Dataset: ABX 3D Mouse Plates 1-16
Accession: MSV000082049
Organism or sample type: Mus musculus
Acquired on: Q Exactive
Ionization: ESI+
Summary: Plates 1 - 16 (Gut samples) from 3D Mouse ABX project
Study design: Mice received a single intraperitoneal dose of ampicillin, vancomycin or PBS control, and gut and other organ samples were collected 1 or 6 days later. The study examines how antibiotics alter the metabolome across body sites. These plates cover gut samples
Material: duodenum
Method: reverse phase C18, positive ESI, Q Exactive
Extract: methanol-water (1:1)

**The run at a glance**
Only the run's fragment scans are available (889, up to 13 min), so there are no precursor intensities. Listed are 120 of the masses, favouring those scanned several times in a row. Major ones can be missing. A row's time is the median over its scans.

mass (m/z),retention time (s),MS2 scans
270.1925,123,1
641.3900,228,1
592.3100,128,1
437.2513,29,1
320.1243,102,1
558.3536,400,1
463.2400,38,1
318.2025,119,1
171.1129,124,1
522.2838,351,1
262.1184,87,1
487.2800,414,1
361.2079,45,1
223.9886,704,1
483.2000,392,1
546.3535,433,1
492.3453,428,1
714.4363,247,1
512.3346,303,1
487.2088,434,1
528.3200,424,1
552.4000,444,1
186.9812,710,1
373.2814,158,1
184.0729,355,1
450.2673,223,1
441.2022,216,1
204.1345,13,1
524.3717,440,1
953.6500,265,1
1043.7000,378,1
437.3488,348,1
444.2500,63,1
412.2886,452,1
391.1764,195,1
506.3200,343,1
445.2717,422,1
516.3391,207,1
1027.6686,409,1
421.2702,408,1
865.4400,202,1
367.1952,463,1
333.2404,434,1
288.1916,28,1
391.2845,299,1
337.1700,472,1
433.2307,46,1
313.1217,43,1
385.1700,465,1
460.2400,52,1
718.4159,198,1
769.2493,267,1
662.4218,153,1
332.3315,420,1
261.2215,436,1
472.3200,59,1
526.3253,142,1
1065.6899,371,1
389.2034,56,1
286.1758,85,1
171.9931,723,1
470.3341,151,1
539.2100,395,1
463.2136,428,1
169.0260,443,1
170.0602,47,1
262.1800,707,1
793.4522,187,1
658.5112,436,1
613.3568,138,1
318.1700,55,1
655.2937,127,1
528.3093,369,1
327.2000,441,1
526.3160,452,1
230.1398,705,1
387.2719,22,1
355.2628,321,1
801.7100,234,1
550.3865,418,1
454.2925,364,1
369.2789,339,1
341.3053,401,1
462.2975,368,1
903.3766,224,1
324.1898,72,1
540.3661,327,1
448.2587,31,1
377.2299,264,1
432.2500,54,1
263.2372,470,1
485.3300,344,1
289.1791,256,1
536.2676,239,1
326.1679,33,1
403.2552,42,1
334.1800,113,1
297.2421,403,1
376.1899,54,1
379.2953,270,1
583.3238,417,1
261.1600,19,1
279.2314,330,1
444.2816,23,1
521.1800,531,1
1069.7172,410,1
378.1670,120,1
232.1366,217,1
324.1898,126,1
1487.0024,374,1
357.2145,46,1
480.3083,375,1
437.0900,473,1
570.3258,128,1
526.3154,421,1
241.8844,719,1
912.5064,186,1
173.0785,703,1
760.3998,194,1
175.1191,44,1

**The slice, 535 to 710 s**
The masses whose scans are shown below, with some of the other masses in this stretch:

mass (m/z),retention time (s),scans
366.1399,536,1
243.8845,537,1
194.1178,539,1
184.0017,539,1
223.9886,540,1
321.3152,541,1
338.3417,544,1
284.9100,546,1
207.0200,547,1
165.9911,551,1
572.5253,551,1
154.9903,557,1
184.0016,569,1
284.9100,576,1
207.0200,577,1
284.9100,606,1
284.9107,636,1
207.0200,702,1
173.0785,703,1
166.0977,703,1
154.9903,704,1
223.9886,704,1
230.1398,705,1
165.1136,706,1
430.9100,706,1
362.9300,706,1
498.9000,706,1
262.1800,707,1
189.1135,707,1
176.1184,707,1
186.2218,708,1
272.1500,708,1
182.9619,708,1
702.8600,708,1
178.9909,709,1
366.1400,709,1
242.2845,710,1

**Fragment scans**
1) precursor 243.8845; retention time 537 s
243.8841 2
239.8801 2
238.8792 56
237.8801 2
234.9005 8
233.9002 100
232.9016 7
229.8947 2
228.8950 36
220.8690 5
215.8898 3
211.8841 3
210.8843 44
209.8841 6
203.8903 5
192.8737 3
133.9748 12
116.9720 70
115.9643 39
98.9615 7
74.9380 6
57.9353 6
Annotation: Reads as inorganic or metal-containing ion.

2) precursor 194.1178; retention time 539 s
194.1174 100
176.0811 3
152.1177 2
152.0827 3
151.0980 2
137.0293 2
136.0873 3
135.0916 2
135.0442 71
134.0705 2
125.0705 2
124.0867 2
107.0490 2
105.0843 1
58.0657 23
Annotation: Precursor loses C3H9N to 135.0442. Peaks explained: 135.0442 C8H7O2+, 58.0657 C3H8N+. Tentatively (4-carboxyphenyl)methyl-trimethylazanium, C[N+](C)(C)Cc1ccc(C(=O)O)cc1 (C11H16NO2, [M]+).
Candidates for C11H16NO2 [M]+, with the chance of each: (4-carboxyphenyl)methyl-trimethylazanium, C[N+](C)(C)Cc1ccc(C(=O)O)cc1: 0.56 | (3-carboxyphenyl)methyl-trimethylazanium, C[N+](C)(C)Cc1cccc(C(=O)O)c1: 0.06 | none of these: 0.38

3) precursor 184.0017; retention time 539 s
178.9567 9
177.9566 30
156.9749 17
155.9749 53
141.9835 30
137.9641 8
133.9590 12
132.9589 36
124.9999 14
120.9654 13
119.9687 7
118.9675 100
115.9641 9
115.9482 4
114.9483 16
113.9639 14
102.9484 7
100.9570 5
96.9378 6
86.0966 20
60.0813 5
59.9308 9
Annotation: Reads as inorganic or metal-containing ion.

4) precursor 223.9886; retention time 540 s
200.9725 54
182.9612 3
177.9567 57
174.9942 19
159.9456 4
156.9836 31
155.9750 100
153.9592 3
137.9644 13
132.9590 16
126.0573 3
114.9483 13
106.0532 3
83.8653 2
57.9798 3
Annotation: Reads as inorganic or metal-containing ion.

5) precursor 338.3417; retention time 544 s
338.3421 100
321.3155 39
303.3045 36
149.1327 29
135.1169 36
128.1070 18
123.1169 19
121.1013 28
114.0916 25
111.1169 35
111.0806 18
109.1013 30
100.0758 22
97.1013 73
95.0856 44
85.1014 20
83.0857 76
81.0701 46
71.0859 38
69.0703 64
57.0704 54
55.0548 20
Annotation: Precursor loses NH3 to 321.3155, H2O + NH3 to 303.3045. C22H44NO+; most likely C22H43NO as [M+H]+. No structure assigned.

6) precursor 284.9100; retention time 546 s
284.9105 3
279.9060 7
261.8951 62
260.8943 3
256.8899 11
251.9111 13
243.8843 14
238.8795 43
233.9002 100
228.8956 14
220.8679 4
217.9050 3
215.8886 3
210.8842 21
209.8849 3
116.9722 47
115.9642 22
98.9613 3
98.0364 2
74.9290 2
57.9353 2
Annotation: Reads as inorganic or metal-containing ion.

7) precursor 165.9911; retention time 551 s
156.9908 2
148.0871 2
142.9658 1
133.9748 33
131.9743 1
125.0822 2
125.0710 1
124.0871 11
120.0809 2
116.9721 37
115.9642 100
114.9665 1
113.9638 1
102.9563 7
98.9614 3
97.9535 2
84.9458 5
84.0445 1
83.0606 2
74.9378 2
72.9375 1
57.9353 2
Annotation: Reads as inorganic or metal-containing ion.

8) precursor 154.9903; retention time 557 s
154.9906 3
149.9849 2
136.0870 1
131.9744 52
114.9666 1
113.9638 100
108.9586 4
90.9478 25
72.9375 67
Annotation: Reads as inorganic or metal-containing ion.

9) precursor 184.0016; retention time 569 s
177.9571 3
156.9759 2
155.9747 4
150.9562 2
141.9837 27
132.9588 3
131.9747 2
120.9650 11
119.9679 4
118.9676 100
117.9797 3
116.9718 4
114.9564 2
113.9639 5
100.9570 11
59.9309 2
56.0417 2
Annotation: Reads as inorganic or metal-containing ion.

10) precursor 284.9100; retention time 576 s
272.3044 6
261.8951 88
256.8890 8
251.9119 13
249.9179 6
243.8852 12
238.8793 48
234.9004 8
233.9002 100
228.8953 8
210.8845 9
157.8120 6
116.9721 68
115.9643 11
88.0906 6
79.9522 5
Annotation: Reads as inorganic or metal-containing ion.

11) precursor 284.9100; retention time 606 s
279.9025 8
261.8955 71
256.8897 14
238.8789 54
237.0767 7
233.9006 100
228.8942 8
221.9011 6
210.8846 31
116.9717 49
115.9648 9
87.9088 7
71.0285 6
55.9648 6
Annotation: Reads as inorganic or metal-containing ion.

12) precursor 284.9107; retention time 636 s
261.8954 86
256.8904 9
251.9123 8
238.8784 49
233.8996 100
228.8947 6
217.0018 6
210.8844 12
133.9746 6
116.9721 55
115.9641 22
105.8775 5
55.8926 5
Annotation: Reads as inorganic or metal-containing ion.

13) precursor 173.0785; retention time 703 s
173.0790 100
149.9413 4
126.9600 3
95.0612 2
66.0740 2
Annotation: Reads as inorganic or metal-containing ion. This scan alone may not settle the call.

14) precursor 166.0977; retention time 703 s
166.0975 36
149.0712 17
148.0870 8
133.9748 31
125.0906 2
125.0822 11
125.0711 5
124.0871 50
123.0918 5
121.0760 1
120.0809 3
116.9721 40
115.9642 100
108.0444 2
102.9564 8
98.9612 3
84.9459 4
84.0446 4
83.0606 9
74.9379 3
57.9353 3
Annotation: Precursor loses NH3 to 149.0712, C2H2O to 124.0871. Composition C8H12N3O+; not identified further. This scan alone may not settle the call. Some main peaks are unassigned, so the spectrum may be mixed.

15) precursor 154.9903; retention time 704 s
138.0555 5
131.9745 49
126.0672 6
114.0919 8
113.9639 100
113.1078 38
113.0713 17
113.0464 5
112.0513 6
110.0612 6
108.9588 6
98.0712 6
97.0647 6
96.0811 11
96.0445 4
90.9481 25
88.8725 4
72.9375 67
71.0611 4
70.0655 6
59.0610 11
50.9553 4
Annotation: Reads as inorganic or metal-containing ion.

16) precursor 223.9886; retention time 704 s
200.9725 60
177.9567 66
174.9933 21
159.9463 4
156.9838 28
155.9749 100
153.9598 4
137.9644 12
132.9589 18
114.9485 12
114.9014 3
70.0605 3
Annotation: Reads as inorganic or metal-containing ion.

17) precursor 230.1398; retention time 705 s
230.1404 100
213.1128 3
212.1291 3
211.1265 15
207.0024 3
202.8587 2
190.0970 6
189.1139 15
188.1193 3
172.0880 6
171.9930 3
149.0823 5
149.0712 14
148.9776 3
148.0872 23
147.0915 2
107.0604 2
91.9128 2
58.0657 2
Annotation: Precursor loses NH3 to 213.1128. Assigned ions: 189.1139 C10H13N4+, 172.0880 C10H10N3+, 148.0872 C8H10N3+. Best ion formula, uncertain: C12H16N5+.

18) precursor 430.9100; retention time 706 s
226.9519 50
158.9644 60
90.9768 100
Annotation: Reads as salt cluster ion.

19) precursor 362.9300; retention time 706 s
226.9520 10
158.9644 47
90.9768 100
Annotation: Reads as salt cluster ion.

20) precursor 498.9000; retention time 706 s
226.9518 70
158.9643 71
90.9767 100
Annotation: Reads as salt cluster ion.

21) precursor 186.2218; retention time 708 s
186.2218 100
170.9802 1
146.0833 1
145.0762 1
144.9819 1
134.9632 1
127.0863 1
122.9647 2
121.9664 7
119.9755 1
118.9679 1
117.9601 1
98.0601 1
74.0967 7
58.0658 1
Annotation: Peaks explained: 74.0967 C4H12N+, 58.0658 C3H8N+. Tentatively ethyl-dimethyl-octylazanium, CCCCCCCC[N+](C)(C)CC (C12H28N, [M]+).

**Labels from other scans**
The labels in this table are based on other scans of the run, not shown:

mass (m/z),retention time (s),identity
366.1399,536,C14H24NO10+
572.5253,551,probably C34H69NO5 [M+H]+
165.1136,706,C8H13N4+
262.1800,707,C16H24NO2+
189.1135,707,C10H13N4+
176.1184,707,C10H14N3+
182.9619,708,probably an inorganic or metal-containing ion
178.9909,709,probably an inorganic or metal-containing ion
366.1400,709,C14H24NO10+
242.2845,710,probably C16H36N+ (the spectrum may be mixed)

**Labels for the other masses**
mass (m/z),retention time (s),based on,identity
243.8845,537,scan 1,probably an inorganic or metal-containing ion
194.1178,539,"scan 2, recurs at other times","tentatively (4-carboxyphenyl)methyl-trimethylazanium, C11H16NO2 [M]+, usually a lab contaminant (perhaps background, or a peak's tail)"
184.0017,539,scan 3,probably an inorganic or metal-containing ion
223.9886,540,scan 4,probably an inorganic or metal-containing ion
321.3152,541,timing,probably [M+H-NH3]+ of the molecule that gives 338.3417 (C22H43NO)
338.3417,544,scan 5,probably C22H43NO [M+H]+
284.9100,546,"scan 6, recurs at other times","probably an inorganic or metal-containing ion (perhaps background, or a peak's tail)"
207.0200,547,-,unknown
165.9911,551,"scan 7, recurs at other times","probably an inorganic or metal-containing ion (perhaps background, or a peak's tail)"
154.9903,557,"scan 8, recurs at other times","probably an inorganic or metal-containing ion (perhaps background, or a peak's tail)"
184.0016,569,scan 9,probably an inorganic or metal-containing ion
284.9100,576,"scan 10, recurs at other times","probably an inorganic or metal-containing ion (perhaps background, or a peak's tail)"
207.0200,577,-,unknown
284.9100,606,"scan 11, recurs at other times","probably an inorganic or metal-containing ion (perhaps background, or a peak's tail)"
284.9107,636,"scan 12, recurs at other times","probably an inorganic or metal-containing ion (perhaps background, or a peak's tail)"
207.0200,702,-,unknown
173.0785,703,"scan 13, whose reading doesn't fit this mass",unknown
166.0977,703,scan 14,probably C8H12N3O+ (the spectrum may be mixed)
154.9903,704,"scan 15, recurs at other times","probably an inorganic or metal-containing ion (perhaps background, or a peak's tail)"
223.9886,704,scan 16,probably an inorganic or metal-containing ion
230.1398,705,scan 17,tentatively C12H16N5+
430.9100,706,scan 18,probably a salt cluster ion
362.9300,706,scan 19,probably a salt cluster ion
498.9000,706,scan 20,probably a salt cluster ion
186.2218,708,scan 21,"tentatively ethyl-dimethyl-octylazanium, C12H28N [M]+, usually a lab contaminant"
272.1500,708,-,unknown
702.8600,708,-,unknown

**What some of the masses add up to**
- At 544 s, 2 masses probably come from one molecule, C22H43NO: 338.3417 [M+H]+ and 321.3152 [M+H-NH3]+.